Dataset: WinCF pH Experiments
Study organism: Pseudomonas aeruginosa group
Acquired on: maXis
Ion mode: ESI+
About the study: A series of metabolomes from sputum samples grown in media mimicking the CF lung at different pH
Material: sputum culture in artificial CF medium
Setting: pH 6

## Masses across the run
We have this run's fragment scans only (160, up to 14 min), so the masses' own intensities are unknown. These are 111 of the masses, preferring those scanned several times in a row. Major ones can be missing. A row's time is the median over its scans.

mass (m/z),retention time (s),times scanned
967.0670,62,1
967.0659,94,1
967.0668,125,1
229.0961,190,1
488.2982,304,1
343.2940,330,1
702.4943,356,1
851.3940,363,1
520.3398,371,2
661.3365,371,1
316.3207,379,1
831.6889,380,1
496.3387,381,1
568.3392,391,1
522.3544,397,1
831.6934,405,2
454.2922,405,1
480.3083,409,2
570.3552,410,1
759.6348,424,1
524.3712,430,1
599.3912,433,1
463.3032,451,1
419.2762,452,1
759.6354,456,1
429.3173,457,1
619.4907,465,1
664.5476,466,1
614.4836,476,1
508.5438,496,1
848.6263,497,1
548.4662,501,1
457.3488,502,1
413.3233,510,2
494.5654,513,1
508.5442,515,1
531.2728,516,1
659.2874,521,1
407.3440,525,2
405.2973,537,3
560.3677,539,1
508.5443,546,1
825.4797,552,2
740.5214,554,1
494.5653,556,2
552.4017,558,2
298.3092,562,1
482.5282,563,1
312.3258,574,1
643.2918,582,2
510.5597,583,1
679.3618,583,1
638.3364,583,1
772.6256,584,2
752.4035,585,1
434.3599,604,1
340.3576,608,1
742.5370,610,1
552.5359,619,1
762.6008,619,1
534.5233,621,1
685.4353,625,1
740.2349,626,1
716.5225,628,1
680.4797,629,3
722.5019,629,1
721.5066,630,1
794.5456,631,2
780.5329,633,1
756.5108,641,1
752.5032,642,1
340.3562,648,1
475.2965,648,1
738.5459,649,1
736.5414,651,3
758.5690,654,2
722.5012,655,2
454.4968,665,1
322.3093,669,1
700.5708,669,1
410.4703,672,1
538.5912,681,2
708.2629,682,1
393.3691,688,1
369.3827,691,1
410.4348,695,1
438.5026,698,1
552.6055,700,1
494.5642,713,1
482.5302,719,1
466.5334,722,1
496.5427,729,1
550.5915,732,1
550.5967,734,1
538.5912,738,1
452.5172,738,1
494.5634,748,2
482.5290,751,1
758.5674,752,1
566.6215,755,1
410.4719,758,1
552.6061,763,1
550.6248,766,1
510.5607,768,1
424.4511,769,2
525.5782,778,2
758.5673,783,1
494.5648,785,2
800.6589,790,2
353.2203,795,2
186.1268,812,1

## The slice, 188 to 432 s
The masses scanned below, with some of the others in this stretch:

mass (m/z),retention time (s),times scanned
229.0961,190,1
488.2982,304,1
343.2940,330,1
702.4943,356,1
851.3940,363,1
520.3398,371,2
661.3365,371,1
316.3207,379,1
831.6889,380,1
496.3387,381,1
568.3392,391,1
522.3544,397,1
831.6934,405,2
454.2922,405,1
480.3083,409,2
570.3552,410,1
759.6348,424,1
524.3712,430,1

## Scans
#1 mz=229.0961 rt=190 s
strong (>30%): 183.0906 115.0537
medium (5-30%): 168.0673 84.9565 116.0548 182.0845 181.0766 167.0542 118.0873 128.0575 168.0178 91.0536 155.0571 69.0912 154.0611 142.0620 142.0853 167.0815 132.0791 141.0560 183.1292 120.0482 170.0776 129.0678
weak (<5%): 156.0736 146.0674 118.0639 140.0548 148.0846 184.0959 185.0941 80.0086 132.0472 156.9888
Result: Likely formula C13H12N2O2 ([M+H]+, ion C13H13N2O2+). A better scan would help confirm this. Estimated probability 0.81.
Peaks:
183.0906 C12H11N2+ (CH2O2 lost)
181.0766 C12H9N2+ (CH4O2 lost)
168.0673 C11H8N2+•
115.0537 C9H7+
91.0536 C7H7+
Possible structures for C13H12N2O2 [M+H]+ (probability):
CC1=NC(C(=O)O)Cc2c1[nH]c1ccccc21, p=29%
CC1=NCC(C(=O)O)c2c1[nH]c1ccccc21, p=3%
not listed, p=68%

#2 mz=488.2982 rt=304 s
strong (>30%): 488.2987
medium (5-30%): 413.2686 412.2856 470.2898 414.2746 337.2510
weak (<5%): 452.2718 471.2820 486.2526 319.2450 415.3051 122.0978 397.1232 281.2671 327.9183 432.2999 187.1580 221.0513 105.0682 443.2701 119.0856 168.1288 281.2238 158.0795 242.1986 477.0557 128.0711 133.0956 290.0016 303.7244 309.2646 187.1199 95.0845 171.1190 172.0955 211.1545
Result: [M+Na]+ of C26H43NO6; a weak lead is glycocholic acid, CC(CCC(=O)NCC(=O)O)C1CCC2C3C(O)CC4CC(O)CCC4(C)C3CC(O)C12C or something close to it.

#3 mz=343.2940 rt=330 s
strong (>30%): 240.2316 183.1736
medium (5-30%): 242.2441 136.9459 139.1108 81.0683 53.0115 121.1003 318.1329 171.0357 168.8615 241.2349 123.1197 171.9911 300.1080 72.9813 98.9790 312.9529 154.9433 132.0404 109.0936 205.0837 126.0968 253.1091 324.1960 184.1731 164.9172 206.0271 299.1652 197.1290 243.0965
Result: Tentative composition C19H39N2O3+. Estimated probability 0.90. Likely class: Carboxylic acids and derivatives.
Peaks:
240.2316 C15H30NO+
183.1736 C12H23O+
139.1108 C9H15O+
121.1003 C9H13+

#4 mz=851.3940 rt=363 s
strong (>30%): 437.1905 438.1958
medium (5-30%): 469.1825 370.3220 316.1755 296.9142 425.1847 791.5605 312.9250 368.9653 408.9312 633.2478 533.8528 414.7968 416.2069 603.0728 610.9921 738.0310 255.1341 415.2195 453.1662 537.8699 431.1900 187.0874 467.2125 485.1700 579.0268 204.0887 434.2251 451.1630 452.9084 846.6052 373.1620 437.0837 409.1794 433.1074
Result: Tentative composition C48H60NaO12+. A better scan would help confirm this. Estimated probability 0.70.
Peaks:
633.2478 C37H38NaO8+
485.1700 C31H26NaO4+
467.2125 C20H35O12+
425.1847 C30H26NaO+
415.2195 C17H35O11+
255.1341 C15H20NaO2+

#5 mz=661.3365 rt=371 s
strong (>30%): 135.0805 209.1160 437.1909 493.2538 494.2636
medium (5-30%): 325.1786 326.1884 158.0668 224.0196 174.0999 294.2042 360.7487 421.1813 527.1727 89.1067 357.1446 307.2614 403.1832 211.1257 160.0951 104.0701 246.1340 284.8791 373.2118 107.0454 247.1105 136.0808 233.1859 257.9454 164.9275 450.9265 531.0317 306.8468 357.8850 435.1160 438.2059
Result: Tentative composition C39H49O9+. A better scan would help confirm this. Estimated probability 0.77.
Peaks:
494.2636 C30H38O6+•
326.1884 C21H26O3+•
325.1786 C21H25O3+
307.2614 C20H35O2+
247.1105 C18H15O+
209.1160 C12H17O3+
135.0805 C9H11O+
Possible structures for C39H48O9 [M+H]+ (probability):
COC(O)COc1ccc(C(C)(C)c2ccc(OCC(O)COc3ccc(C(C)(C)c4ccc(OCC(O)OC)cc4)cc3)cc2)cc1, p=15%
CC(C)(c1ccc(OCC(O)CO)cc1)c1ccc(OCC(O)COc2ccc(C(C)(C)c3ccc(OCC(O)CO)cc3)cc2)cc1, p=9%
not listed, p=76%

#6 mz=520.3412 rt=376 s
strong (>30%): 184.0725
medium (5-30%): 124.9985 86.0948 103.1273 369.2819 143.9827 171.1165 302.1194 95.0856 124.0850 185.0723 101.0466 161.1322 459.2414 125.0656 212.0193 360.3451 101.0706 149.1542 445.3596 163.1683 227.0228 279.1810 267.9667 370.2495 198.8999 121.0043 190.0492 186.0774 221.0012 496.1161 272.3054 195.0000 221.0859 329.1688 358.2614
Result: Tentatively the lipid LPC 18:2 (C26H50NO7P, [M+H]+). Estimated probability 0.57.
Peaks:
370.2495 C20H37NO3P+
360.3451 C21H46NO3+
190.0492 C10H8NO3+
171.1165 C13H15+
161.1322 C12H17+
121.0043 C3H6O3P+
95.0856 C7H11+

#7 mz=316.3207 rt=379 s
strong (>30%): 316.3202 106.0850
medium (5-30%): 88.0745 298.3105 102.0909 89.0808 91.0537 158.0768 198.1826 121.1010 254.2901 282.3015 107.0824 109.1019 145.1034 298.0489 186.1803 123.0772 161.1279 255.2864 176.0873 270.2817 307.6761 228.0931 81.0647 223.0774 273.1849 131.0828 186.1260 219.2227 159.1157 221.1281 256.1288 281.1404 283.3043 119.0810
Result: Ion formula C19H42NO2+; adduct and structure open.

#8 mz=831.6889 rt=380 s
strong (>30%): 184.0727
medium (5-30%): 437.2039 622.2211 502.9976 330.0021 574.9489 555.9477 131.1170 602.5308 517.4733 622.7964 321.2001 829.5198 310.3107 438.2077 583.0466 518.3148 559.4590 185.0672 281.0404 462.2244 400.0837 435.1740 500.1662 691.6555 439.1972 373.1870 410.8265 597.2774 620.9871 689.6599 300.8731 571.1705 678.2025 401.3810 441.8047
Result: Tentative composition C47H96N2O7P+. A better scan would help confirm this.

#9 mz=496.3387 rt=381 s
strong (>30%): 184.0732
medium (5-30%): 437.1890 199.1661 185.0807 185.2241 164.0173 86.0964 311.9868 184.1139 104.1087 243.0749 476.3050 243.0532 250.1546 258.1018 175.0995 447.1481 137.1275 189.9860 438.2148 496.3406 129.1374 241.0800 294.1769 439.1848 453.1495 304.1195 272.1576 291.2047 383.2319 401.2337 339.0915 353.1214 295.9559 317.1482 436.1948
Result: Tentative composition C24H51NO7P+.

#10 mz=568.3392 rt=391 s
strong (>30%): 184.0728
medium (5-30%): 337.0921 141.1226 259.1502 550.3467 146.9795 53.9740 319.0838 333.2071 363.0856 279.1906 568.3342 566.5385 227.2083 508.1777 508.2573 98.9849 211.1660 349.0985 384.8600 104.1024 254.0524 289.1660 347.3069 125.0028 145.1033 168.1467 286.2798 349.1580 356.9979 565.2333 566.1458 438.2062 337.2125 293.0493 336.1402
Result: Tentative composition C30H51NO7P+.

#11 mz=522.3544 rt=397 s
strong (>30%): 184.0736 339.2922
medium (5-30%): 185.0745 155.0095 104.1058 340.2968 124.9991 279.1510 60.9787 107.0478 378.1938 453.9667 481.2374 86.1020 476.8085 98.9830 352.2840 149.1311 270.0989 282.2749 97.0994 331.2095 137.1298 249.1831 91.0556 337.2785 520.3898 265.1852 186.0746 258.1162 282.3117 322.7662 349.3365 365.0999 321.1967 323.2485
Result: LPC 18:1, C26H52NO7P, [M+H]+; lysophosphatidylcholine by its class-specific fragments.
Peaks:
352.2840 C21H38NO3+
339.2922 C24H37N+•
249.1831 C16H25O2+
186.0746 C8H12NO4+
155.0095 C3H8O5P+
124.9991 C2H6O4P+
104.1058 C5H14NO+
98.9830 H4O4P+

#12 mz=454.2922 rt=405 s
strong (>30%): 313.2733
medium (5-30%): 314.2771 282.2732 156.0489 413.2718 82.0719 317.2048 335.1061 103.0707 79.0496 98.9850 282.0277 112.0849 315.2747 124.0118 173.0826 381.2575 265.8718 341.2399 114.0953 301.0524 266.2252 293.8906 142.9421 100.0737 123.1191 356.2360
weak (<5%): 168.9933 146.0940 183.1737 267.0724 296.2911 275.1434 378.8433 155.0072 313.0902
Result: [M+H]+ of LPE 16:0, C21H44NO7P (rule-based lipid annotation).
Peaks:
356.2360 C19H35NO3P+
313.2733 C19H37O3+
183.1737 C12H23O+
98.9850 H4O4P+

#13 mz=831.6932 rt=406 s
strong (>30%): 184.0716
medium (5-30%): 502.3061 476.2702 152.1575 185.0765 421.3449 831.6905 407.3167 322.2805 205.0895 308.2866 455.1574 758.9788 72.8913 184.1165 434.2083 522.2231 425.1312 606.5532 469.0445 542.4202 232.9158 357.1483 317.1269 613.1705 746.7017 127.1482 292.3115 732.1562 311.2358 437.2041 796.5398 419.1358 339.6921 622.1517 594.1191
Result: Tentative composition C47H96N2O7P+.
Peaks:
831.6905 C47H96N2O7P+ precursor
127.1482 C9H19+

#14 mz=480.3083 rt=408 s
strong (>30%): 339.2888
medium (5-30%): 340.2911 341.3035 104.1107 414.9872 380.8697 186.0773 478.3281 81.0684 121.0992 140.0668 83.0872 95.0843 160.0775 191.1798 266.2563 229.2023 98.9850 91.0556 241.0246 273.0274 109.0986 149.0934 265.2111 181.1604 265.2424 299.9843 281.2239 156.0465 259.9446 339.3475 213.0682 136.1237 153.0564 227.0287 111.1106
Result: Level 3: LPE 18:1 | C23H46NO7P | [M+H]+.
Peaks:
341.3035 C21H41O3+
339.2888 C21H39O3+
281.2239 C14H34O3P+
191.1798 C14H23+
98.9850 H4O4P+

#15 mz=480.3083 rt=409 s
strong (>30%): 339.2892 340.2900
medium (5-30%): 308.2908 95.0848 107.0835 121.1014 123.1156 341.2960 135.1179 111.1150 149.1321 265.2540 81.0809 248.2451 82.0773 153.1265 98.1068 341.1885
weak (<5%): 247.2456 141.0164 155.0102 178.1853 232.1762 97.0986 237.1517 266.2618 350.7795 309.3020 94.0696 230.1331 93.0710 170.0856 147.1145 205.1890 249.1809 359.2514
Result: LPE 18:1, C23H46NO7P, [M+H]+; lysophosphatidylethanolamine by its class-specific fragments.
Peaks:
339.2892 C21H39O3+
265.2540 C18H33O+
155.0102 C3H8O5P+
153.1265 C10H17O+
149.1321 C11H17+
123.1156 C9H15+
121.1014 C9H13+
95.0848 C7H11+

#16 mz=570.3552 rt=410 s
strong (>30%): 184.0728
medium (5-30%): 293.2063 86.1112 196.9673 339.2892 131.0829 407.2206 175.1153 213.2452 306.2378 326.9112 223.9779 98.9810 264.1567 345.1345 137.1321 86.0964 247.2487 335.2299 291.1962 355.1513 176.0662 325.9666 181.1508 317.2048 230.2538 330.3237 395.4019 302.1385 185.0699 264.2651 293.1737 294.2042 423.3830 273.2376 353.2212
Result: Tentative composition C30H53NO7P+. Estimated probability 0.81. Likely class: Glycerophospholipids.
Peaks:
423.3830 C27H51O3+
407.2206 C19H36O7P+
353.2212 C20H34O3P+
345.1345 C15H24NO6P+•
339.2892 C21H39O3+
302.1385 C17H20NO4+
294.2042 C17H28NO3+
293.1737 C17H25O4+
291.1962 C18H27O3+
137.1321 C10H17+
86.0964 C5H12N+

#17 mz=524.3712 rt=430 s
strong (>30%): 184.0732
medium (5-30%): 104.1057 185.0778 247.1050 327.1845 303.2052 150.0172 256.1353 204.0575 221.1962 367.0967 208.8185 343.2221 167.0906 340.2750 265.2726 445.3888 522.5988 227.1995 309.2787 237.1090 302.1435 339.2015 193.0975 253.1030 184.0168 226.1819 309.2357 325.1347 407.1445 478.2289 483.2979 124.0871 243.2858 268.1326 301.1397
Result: Level 3: LPC 18:0 | C26H54NO7P | [M+H]+.
Peaks:
343.2221 C15H36O6P+
309.2787 C20H37O2+
301.1397 C11H26O7P+
227.1995 C14H27O2+
193.0975 C8H18O3P+

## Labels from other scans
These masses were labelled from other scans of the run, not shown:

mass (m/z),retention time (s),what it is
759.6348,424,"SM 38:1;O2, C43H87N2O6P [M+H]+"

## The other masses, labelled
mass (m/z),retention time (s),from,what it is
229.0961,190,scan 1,probably C13H12N2O2 [M+H]+
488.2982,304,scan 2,"tentatively glycocholic acid or an isomer, C26H43NO6 [M+Na]+"
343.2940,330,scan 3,tentatively C19H39N2O3+
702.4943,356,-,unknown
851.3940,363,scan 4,tentatively C48H60NaO12+
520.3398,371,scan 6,"tentatively LPC 18:2, C26H50NO7P [M+H]+"
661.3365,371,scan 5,tentatively C39H49O9+
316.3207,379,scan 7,probably C19H42NO2+
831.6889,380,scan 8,tentatively C47H96N2O7P+
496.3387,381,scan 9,tentatively C24H51NO7P+
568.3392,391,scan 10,tentatively C30H51NO7P+
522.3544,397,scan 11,"LPC 18:1, C26H52NO7P [M+H]+"
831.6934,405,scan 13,tentatively C47H96N2O7P+
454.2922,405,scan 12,"LPE 16:0, C21H44NO7P [M+H]+"
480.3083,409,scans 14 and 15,"LPE 18:1, C23H46NO7P [M+H]+"
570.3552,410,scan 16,tentatively C30H53NO7P+
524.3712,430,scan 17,"LPC 18:0, C26H54NO7P [M+H]+"